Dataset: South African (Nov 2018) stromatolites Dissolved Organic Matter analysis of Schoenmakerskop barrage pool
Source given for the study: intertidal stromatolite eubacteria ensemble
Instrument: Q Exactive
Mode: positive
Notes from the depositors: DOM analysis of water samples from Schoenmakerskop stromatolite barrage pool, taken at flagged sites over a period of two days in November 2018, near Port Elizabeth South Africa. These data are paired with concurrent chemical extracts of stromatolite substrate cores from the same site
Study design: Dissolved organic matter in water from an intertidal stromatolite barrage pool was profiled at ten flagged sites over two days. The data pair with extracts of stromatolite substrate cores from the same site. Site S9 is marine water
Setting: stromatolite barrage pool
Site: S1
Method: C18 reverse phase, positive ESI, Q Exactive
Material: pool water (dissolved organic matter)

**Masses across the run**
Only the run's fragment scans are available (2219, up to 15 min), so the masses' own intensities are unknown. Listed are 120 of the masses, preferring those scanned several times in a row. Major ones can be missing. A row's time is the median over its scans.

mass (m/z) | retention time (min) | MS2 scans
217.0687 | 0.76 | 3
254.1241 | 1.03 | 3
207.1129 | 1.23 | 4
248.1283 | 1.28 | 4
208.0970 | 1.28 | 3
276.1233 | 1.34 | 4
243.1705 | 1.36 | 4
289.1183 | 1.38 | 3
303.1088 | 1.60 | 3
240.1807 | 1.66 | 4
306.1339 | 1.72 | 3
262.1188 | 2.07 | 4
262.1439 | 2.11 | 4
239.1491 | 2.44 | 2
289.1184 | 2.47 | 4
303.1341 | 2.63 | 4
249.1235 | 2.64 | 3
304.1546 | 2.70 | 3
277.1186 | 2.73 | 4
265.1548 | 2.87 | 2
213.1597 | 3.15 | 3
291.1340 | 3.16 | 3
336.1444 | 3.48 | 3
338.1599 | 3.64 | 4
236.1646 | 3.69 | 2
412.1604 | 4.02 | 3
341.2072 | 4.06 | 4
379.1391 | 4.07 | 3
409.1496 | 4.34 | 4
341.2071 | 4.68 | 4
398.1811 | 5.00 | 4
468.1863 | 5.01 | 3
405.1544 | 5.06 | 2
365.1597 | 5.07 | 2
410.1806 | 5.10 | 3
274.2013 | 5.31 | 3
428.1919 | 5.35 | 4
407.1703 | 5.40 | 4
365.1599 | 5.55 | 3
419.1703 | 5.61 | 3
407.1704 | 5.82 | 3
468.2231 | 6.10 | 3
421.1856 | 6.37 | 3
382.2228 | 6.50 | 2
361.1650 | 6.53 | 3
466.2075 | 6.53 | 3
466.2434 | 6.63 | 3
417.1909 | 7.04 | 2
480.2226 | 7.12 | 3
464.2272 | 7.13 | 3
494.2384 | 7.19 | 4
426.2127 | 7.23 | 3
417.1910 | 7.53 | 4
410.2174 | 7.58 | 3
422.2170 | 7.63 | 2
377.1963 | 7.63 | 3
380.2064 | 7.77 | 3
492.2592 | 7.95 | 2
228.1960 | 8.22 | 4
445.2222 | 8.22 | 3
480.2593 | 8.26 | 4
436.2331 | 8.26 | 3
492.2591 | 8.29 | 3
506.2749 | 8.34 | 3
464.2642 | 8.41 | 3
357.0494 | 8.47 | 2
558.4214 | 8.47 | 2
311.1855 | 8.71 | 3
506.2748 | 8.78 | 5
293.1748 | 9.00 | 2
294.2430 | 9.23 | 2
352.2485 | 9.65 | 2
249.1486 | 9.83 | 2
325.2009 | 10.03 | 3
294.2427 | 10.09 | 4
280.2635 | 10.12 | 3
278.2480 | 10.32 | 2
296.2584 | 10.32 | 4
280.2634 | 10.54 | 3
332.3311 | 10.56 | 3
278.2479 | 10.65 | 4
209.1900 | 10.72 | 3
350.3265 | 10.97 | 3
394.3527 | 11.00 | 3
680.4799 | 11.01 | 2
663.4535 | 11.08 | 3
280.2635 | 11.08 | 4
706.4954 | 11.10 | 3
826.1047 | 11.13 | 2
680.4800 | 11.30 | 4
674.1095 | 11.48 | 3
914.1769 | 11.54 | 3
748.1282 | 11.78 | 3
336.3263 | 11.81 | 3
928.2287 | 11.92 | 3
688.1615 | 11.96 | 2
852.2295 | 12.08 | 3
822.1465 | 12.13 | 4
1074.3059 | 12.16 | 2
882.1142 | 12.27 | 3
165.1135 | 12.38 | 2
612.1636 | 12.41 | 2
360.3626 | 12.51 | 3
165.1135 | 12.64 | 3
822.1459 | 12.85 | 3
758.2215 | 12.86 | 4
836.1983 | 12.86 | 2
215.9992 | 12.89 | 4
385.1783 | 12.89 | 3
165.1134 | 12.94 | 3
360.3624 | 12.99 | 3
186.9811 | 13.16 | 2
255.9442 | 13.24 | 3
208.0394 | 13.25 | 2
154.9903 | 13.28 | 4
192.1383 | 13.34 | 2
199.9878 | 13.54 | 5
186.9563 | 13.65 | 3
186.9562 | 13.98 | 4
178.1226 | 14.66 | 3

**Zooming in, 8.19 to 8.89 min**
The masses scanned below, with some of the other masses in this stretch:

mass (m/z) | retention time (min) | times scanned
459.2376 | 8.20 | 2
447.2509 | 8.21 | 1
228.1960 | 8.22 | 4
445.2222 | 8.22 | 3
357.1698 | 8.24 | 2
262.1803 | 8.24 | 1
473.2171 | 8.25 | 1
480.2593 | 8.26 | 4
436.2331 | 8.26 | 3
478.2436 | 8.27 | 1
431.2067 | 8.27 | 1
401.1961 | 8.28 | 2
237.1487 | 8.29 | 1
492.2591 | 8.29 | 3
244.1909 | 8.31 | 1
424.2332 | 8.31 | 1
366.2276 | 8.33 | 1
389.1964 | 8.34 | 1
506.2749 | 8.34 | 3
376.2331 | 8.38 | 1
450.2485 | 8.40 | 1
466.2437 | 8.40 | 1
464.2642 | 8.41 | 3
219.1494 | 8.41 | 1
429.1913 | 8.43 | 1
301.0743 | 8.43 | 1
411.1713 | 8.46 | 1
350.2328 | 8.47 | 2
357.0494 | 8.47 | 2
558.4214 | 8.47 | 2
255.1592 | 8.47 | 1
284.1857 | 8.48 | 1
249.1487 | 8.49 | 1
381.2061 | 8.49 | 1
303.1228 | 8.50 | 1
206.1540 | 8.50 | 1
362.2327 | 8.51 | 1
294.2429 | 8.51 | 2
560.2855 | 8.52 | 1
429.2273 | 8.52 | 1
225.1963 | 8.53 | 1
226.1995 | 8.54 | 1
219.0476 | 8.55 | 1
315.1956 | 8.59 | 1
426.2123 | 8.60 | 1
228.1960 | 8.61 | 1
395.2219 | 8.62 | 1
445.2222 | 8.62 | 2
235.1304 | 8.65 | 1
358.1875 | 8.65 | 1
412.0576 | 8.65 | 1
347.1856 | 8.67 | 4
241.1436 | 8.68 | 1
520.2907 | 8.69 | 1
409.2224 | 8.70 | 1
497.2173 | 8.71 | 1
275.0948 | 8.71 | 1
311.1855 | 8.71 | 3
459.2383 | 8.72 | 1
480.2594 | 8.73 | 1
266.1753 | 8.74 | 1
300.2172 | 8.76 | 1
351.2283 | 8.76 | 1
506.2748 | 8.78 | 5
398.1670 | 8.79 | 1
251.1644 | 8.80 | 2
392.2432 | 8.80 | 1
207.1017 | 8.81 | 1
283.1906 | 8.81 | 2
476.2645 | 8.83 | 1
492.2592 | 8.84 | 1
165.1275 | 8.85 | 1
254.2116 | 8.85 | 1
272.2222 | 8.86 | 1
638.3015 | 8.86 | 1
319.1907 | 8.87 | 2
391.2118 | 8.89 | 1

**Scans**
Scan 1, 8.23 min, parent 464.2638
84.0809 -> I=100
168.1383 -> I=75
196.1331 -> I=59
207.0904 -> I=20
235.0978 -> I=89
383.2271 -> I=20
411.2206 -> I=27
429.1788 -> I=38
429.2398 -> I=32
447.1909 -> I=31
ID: Composition C25H38NO7+; not identified further. A better scan would help confirm this.
Assigned peaks: 168.1383: C10H18NO+; 196.1331: C11H18NO2+

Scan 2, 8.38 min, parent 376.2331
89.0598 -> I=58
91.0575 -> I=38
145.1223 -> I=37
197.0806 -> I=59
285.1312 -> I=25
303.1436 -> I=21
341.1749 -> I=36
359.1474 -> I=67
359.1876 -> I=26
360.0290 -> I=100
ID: Composition C18H34NO7+; not identified further. A better scan would help confirm this. Much of the strong signal is not assigned to this ion.

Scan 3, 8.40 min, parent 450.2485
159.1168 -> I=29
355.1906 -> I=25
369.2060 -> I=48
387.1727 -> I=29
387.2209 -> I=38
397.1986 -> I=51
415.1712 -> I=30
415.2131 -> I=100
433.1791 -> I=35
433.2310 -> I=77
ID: Ion C24H36NO7+, likely [M+NH4]+ of C24H32O7; structure open.
Assigned peaks: 159.1168: C12H15+; 355.1906: C22H27O4+; 369.2060: C23H29O4+

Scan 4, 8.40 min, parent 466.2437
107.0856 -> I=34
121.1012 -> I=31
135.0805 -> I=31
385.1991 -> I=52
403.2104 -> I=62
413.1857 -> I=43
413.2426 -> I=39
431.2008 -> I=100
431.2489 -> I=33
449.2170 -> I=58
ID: Ion C24H36NO8+, likely [M+NH4]+ of C24H32O8; structure open.
Assigned peaks: 107.0856: C8H11+; 121.1012: C9H13+; 135.0805: C9H11O+; 403.2104: C23H31O6+; 449.2170: C24H33O8+

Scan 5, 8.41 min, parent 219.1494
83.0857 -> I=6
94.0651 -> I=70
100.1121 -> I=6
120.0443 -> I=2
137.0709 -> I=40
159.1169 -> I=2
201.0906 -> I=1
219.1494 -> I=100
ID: [M+H]+ of C13H18N2O, probably 1-cyclohexyl-3-phenylurea, O=C(Nc1ccccc1)NC1CCCCC1.
Candidates for C13H18N2O [M+H]+, with the chance of each: 1-cyclohexyl-3-phenylurea, O=C(Nc1ccccc1)NC1CCCCC1, p=76%; not listed, p=24%
Assigned peaks: 83.0857: C6H11+; 94.0651: C6H8N+; 100.1121: C6H14N+; 137.0709: C7H9N2O+; 219.1494: C13H19N2O+ precursor

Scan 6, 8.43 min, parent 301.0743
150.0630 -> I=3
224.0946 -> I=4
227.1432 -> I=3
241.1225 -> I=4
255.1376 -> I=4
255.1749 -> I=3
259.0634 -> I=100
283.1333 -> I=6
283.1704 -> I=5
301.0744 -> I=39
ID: Likely Clobazam, CN1C(=O)CC(=O)N(c2ccccc2)c2cc(Cl)ccc21 or a close isomer (C16H13ClN2O2, [M+H]+).
Assigned peaks: 259.0634: C14H12ClN2O+; 301.0744: C16H14ClN2O2+ precursor

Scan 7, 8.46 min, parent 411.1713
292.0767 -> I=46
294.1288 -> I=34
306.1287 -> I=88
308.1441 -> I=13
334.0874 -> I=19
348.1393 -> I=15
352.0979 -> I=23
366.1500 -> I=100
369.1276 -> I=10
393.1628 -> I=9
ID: Precursor loses CH3NO to 366.1500, C3H9N to 352.0979. Ranked ion formulas (unconfirmed): C23H24FN2O4+ 0.37. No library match.

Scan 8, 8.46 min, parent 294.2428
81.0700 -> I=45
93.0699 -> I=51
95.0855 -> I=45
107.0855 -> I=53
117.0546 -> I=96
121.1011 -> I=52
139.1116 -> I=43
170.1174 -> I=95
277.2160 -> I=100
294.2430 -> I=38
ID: Tentatively the lipid FA 18:3;O amide (C18H31NO2, [M+H]+).
Assigned peaks: 81.0700: C6H9+; 93.0699: C7H9+; 95.0855: C7H11+; 107.0855: C8H11+; 121.1011: C9H13+; 139.1116: C9H15O+; 170.1174: C9H16NO2+; 277.2160: C18H29O2+; 294.2430: C18H32NO2+ precursor

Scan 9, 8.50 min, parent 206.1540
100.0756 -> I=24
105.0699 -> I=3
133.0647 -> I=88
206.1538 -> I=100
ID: Ion C13H20NO+, likely [M+H]+ of C13H19NO; structure open.
Assigned peaks: 100.0756: C5H10NO+; 133.0647: C9H9O+; 206.1538: C13H20NO+ precursor

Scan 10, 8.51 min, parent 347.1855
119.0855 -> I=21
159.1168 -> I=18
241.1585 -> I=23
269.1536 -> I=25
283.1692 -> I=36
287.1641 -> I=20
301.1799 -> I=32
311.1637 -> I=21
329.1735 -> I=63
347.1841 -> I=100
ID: Composition C20H27O5+; not identified further.
Assigned peaks: 119.0855: C9H11+; 159.1168: C12H15+; 241.1585: C17H21O+; 269.1536: C18H21O2+; 283.1692: C19H23O2+; 287.1641: C18H23O3+; 301.1799: C19H25O3+; 311.1637: C20H23O3+; 347.1841: C20H27O5+ precursor

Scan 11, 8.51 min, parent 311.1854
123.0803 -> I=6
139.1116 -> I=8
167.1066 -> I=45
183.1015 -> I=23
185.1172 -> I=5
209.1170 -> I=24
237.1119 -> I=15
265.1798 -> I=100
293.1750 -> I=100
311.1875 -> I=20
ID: Composition C17H27O5+; not identified further. A better scan would help confirm this.
Assigned peaks: 123.0803: C8H11O+; 139.1116: C9H15O+; 167.1066: C10H15O2+; 183.1015: C10H15O3+; 185.1172: C10H17O3+; 209.1170: C12H17O3+; 237.1119: C13H17O4+; 265.1798: C16H25O3+; 293.1750: C17H25O4+; 311.1875: C17H27O5+ precursor

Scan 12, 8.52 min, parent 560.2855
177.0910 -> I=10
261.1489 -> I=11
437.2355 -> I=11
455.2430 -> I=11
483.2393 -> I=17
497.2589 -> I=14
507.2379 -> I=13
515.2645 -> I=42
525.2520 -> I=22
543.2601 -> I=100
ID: Ion C30H42NO9+, likely [M+NH4]+ of C30H38O9; structure open.
Assigned peaks: 177.0910: C11H13O2+; 261.1489: C16H21O3+; 455.2430: C27H35O6+; 507.2379: C30H35O7+; 515.2645: C29H39O8+; 543.2601: C30H39O9+

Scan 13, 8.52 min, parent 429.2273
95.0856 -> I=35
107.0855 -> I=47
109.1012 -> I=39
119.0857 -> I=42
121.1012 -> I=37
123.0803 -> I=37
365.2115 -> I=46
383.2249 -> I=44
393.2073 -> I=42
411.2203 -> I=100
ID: Precursor loses CH2O2 + H2O to 365.2115. By mass alone: 123.0803 C8H11O+, 121.1012 C9H13+, 119.0857 C9H11+, 109.1012 C8H13+, 107.0855 C8H11+, 95.0856 C7H11+. No formula scored well. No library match.

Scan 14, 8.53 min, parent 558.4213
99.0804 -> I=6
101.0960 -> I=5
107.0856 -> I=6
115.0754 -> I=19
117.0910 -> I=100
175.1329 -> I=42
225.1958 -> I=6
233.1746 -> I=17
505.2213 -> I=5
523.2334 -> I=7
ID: Tentatively PPG (9), CC(O)COC(C)COC(C)COC(C)COC(C)COC(C)COC(C)COC(C)COC(C)CO (C27H56O10, [M+NH4]+).
Candidates for C27H56O10 [M+NH4]+, with the chance of each: PPG (9), CC(O)COC(C)COC(C)COC(C)COC(C)COC(C)COC(C)COC(C)COC(C)CO, p=64%; not listed, p=36%
Assigned peaks: 99.0804: C6H11O+; 101.0960: C6H13O+; 107.0856: C8H11+; 115.0754: C6H11O2+; 117.0910: C6H13O2+; 175.1329: C9H19O3+; 233.1746: C12H25O4+

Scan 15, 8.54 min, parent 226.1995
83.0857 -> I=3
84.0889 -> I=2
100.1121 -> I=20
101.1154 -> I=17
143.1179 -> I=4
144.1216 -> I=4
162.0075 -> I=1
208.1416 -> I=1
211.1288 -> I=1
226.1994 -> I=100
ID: Best structure, with high confidence: Dicyclohexylurea, O=C(NC1CCCCC1)NC1CCCCC1 (C13H24N2O, [M+H]+). The selected precursor is its M+1 isotope peak.

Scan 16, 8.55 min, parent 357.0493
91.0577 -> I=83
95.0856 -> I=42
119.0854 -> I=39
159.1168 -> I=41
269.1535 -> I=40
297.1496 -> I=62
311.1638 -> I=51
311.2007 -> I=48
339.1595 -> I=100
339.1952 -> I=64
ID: By mass alone: 119.0854 C9H11+, 95.0856 C7H11+. No formula scored well. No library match.

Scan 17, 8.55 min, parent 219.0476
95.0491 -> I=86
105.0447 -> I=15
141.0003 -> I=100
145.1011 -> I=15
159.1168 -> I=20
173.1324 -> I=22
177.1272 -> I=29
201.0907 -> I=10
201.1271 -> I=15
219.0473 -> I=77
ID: Best structure, with high confidence: Diphenylsulfone, O=S(=O)(c1ccccc1)c1ccccc1 (C12H10O2S, [M+H]+). Class: Benzene and substituted derivatives.
Candidates for C12H10O2S [M+H]+, with the chance of each: Diphenylsulfone, O=S(=O)(c1ccccc1)c1ccccc1, p=93%; not listed, p=7%
Assigned peaks: 95.0491: C6H7O+; 141.0003: C6H5O2S+ (*S(=O)(=O)c1ccccc1); 219.0473: C12H11O2S+ precursor

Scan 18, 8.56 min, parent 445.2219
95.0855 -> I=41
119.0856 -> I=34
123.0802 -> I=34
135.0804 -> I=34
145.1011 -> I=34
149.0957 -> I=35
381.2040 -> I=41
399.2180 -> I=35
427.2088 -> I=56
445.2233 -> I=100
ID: Composition C25H33O7+; not identified further.
Assigned peaks: 95.0855: C7H11+; 119.0856: C9H11+; 123.0802: C8H11O+; 135.0804: C9H11O+; 145.1011: C11H13+; 149.0957: C10H13O+; 445.2233: C25H33O7+ precursor

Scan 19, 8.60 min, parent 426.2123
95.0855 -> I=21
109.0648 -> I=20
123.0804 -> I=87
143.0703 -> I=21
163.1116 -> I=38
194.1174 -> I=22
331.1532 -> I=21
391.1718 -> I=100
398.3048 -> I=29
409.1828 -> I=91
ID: Tentative composition C21H32NO8+.
Assigned peaks: 95.0855: C7H11+; 109.0648: C7H9O+; 123.0804: C8H11O+; 143.0703: C7H11O3+; 163.1116: C11H15O+; 194.1174: C11H16NO2+; 331.1532: C19H23O5+

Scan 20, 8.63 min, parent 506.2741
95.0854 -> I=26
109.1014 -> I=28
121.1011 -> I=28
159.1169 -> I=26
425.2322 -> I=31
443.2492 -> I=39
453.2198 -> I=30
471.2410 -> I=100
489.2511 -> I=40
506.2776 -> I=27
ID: By mass alone: 159.1169 C12H15+, 121.1011 C9H13+, 109.1014 C8H13+, 95.0854 C7H11+. No formula scored well. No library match.

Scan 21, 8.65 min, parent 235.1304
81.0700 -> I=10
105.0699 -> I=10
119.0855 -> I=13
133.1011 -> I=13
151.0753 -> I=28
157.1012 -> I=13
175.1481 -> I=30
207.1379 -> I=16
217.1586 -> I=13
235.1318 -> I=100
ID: Tentative composition C12H20NaO3+.
Assigned peaks: 81.0700: C6H9+; 105.0699: C8H9+; 119.0855: C9H11+; 133.1011: C10H13+; 151.0753: C9H11O2+; 157.1012: C12H13+; 235.1318: C12H20NaO3+ precursor

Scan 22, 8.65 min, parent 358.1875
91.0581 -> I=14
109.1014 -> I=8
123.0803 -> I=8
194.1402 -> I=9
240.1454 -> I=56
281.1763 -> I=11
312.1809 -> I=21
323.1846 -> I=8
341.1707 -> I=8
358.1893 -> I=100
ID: Ion C18H24N5O3+, likely [M+H]+ of C18H23N5O3; structure open.
Assigned peaks: 109.1014: C8H13+; 123.0803: C8H11O+; 194.1402: C9H16N5+; 240.1454: C10H18N5O2+; 281.1763: C17H21N4+; 312.1809: C17H22N5O+; 358.1893: C18H24N5O3+ precursor

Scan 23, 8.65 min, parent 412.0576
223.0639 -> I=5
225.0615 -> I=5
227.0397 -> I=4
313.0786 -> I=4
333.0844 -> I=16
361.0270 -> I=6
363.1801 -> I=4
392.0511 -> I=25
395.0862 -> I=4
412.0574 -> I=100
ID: [M+H]+ of C17H12F3N3O4S; a weak lead is Carboxylic acid celecoxib, NS(=O)(=O)c1ccc(-n2nc(C(F)(F)F)cc2-c2ccc(C(=O)O)cc2)cc1 or something close to it.
Candidates for C17H12F3N3O4S [M+H]+, with the chance of each: Carboxylic acid celecoxib, NS(=O)(=O)c1ccc(-n2nc(C(F)(F)F)cc2-c2ccc(C(=O)O)cc2)cc1, p=23%; NS(=O)(=O)c1ccc(-n2nc(C(F)(F)F)cc2-c2ccc3c(c2)OCO3)cc1, p=8%; not listed, p=69%
Assigned peaks: 333.0844: C17H12F3N2O2+; 392.0511: C17H12F2N3O4S+; 412.0574: C17H13F3N3O4S+ precursor

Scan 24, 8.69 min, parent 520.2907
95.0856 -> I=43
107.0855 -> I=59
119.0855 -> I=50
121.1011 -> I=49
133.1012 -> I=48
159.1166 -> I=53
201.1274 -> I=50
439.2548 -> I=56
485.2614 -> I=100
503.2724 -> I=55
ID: Ion C28H42NO8+, likely [M+NH4]+ of C28H38O8; structure open.
Assigned peaks: 95.0856: C7H11+; 107.0855: C8H11+; 119.0855: C9H11+; 121.1011: C9H13+; 133.1012: C10H13+; 159.1166: C12H15+; 201.1274: C14H17O+

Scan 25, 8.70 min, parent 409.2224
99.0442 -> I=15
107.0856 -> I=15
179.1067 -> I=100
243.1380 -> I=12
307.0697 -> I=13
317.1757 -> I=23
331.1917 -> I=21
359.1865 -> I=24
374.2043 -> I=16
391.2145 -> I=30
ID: Ion C22H33O7+, likely [M+H]+ of C22H32O7; structure open.
Assigned peaks: 99.0442: C5H7O2+; 107.0856: C8H11+; 179.1067: C11H15O2+; 243.1380: C16H19O2+

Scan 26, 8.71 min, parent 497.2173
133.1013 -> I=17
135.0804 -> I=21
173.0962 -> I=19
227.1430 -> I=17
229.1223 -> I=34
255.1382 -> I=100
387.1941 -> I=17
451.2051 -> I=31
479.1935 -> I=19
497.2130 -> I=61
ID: By mass alone: 135.0804 C9H11O+, 133.1013 C10H13+. No formula scored well. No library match.

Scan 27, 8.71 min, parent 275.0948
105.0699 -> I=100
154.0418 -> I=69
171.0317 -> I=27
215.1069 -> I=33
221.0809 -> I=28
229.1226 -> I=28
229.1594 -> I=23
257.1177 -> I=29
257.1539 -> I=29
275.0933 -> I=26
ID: Probably not a sample metabolite as such: calcium adduct ion, CaC12H17N3O2+.

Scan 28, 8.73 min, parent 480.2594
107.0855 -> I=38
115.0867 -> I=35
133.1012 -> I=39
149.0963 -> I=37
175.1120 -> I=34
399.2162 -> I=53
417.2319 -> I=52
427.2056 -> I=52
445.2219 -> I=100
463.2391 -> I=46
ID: Ion C25H38NO8+, likely [M+NH4]+ of C25H34O8; structure open.
Assigned peaks: 107.0855: C8H11+; 133.1012: C10H13+; 149.0963: C10H13O+; 175.1120: C12H15O+; 399.2162: C24H31O5+; 445.2219: C25H33O7+

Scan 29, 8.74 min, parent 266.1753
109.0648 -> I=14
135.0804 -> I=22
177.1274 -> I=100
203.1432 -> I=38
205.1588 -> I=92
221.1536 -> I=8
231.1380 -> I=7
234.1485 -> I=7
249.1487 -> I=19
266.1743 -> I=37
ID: Composition C15H24NO3+; not identified further.
Assigned peaks: 109.0648: C7H9O+; 135.0804: C9H11O+; 177.1274: C12H17O+; 203.1432: C14H19O+; 205.1588: C14H21O+; 221.1536: C14H21O2+; 231.1380: C15H19O2+; 234.1485: C14H20NO2+; 249.1487: C15H21O3+; 266.1743: C15H24NO3+ precursor

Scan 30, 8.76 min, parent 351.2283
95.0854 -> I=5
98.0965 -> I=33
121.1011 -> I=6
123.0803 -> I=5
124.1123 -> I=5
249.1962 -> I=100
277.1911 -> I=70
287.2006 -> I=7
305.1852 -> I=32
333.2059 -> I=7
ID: Composition C19H31N2O4+; not identified further.
Assigned peaks: 95.0854: C7H11+; 98.0965: C6H12N+; 121.1011: C9H13+; 123.0803: C8H11O+; 124.1123: C8H14N+; 249.1962: C15H25N2O+; 277.1911: C16H25N2O2+; 305.1852: C17H25N2O3+

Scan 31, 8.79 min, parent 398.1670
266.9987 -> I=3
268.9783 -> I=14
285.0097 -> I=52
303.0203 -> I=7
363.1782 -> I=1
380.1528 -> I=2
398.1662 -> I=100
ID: Reads as siloxane background ion.

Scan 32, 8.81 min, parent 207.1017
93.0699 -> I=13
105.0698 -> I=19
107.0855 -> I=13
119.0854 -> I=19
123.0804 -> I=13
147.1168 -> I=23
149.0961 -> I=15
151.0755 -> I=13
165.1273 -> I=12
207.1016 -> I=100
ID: Composition C12H15O3+; not identified further.
Assigned peaks: 93.0699: C7H9+; 105.0698: C8H9+; 107.0855: C8H11+; 119.0854: C9H11+; 123.0804: C8H11O+; 149.0961: C10H13O+; 151.0755: C9H11O2+; 207.1016: C12H15O3+ precursor

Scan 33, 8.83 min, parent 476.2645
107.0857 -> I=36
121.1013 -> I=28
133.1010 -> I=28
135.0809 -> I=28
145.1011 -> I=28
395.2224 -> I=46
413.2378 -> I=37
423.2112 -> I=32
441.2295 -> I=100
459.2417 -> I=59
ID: Ion C26H38NO7+, likely [M+NH4]+ of C26H34O7; structure open.
Assigned peaks: 107.0857: C8H11+; 121.1013: C9H13+; 133.1010: C10H13+; 135.0809: C9H11O+; 145.1011: C11H13+; 395.2224: C25H31O4+

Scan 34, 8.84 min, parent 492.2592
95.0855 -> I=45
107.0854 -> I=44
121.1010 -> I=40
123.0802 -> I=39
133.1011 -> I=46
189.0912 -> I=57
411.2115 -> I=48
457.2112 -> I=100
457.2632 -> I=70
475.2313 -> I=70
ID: Ion C26H38NO8+, likely [M+NH4]+ of C26H34O8; structure open.
Assigned peaks: 95.0855: C7H11+; 107.0854: C8H11+; 121.1010: C9H13+; 123.0802: C8H11O+; 133.1011: C10H13+; 189.0912: C12H13O2+; 475.2313: C26H35O8+

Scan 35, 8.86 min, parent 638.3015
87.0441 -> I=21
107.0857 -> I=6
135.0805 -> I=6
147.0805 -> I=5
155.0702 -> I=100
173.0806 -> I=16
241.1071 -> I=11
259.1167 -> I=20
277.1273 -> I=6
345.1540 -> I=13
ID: [M+NH4]+ of C28H44O15, probably CC(O)CC(=O)OC(C)CC(=O)OC(C)CC(=O)OC(C)CC(=O)OC(C)CC(=O)OC(C)CC(=O)OC(C)CC(=O)O.
Candidates for C28H44O15 [M+NH4]+, with the chance of each: CC(O)CC(=O)OC(C)CC(=O)OC(C)CC(=O)OC(C)CC(=O)OC(C)CC(=O)OC(C)CC(=O)OC(C)CC(=O)O, p=71%; not listed, p=29%
Assigned peaks: 87.0441: C4H7O2+; 107.0857: C8H11+; 135.0805: C9H11O+; 147.0805: C10H11O+; 155.0702: C8H11O3+; 173.0806: C8H13O4+; 241.1071: C12H17O5+; 259.1167: C12H19O6+; 277.1273: C12H21O7+; 345.1540: C16H25O8+

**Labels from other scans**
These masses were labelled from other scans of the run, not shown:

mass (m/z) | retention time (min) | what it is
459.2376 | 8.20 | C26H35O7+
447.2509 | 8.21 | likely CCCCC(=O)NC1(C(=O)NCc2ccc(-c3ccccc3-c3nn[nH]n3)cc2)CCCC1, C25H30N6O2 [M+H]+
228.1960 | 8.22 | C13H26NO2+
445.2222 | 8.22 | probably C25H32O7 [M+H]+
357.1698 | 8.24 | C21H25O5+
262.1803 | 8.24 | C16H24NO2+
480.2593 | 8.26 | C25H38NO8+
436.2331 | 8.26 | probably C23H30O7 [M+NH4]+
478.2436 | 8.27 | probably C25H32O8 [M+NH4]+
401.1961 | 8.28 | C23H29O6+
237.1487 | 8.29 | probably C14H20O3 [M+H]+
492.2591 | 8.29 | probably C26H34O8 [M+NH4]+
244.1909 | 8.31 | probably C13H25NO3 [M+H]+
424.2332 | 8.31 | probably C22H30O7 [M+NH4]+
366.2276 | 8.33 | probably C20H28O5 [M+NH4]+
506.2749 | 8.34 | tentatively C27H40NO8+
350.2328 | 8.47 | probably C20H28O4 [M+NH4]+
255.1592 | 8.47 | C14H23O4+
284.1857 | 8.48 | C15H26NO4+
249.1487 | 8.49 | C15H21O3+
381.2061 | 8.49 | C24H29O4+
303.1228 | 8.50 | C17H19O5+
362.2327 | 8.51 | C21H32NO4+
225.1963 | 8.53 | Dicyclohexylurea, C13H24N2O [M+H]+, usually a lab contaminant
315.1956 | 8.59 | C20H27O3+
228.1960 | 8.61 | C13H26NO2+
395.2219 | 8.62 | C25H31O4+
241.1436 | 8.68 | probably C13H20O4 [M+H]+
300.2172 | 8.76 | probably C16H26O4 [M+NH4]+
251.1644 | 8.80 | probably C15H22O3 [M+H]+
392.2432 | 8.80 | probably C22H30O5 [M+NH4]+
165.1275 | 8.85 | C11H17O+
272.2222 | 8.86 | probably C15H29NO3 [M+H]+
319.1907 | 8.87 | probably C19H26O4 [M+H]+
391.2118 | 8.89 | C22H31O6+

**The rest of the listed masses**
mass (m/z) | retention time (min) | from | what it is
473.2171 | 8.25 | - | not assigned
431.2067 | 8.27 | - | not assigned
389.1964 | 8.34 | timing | probably [M+H-H2O]+ of the molecule that gives 424.2332 (C22H30O7)
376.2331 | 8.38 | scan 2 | probably C18H34NO7+ (the spectrum may be mixed)
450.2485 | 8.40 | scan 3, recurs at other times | probably C24H32O7 [M+NH4]+ (perhaps background, or a peak's tail)
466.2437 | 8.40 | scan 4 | probably C24H32O8 [M+NH4]+
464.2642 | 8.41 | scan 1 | probably C25H38NO7+
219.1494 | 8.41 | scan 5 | likely 1-cyclohexyl-3-phenylurea, C13H18N2O [M+H]+
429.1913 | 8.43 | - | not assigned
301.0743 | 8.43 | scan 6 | likely Clobazam or an isomer, C16H13ClN2O2 [M+H]+
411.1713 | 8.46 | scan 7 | not assigned
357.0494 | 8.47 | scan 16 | not assigned
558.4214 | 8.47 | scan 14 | tentatively PPG (9), C27H56O10 [M+NH4]+, usually a lab contaminant
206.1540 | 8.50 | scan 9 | probably C13H19NO [M+H]+
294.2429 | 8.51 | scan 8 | tentatively FA 18:3;O amide, C18H31NO2 [M+H]+
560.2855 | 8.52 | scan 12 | probably C30H38O9 [M+NH4]+
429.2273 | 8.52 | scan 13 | not assigned
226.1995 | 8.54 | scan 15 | perhaps an isotope peak of C13H25N2O+
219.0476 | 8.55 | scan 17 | Diphenylsulfone, C12H10O2S [M+H]+, usually a lab contaminant
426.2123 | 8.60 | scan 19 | tentatively C21H32NO8+
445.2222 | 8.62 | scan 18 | C25H33O7+
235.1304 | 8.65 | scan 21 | tentatively C12H20NaO3+
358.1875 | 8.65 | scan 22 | probably C18H23N5O3 [M+H]+
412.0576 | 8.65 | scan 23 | tentatively Carboxylic acid celecoxib or an isomer, C17H12F3N3O4S [M+H]+
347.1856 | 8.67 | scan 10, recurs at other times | C20H27O5+ (perhaps background, or a peak's tail)
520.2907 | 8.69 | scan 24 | probably C28H38O8 [M+NH4]+
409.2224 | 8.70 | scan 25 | probably C22H32O7 [M+H]+
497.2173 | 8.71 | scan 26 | not assigned
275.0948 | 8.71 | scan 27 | probably a calcium adduct ion
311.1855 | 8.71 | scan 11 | probably C17H27O5+
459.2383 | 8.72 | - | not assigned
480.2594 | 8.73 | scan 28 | probably C25H34O8 [M+NH4]+
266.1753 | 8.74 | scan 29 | C15H24NO3+
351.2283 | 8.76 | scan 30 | C19H31N2O4+
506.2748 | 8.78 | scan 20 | not assigned
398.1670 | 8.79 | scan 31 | probably a siloxane background ion
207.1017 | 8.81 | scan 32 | C12H15O3+
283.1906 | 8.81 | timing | probably [M+H]+ of the molecule that gives 300.2172 (C16H26O4)
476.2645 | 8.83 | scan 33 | probably C26H34O7 [M+NH4]+
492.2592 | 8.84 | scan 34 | probably C26H34O8 [M+NH4]+
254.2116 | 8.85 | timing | probably [M+H-H2O]+ of the molecule that gives 272.2222 (C15H29NO3)
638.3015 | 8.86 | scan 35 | likely CC(O)CC(=O)OC(C)CC(=O)OC(C)CC(=O)OC(C)CC(=O)OC(C)CC(=O)OC(C)CC(=O)OC(C)CC(=O)O, C28H44O15 [M+NH4]+, usually a lab contaminant

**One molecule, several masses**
- At 8.31 min, 2 masses probably come from one molecule, C22H30O7: 424.2332 [M+NH4]+ and 389.1964 [M+H-H2O]+.
- At 8.76 min, 2 masses probably come from one molecule, C16H26O4: 300.2172 [M+NH4]+ and 283.1906 [M+H]+.
- At 8.86 min, 2 masses probably come from one molecule, C15H29NO3: 272.2222 [M+H]+ and 254.2116 [M+H-H2O]+.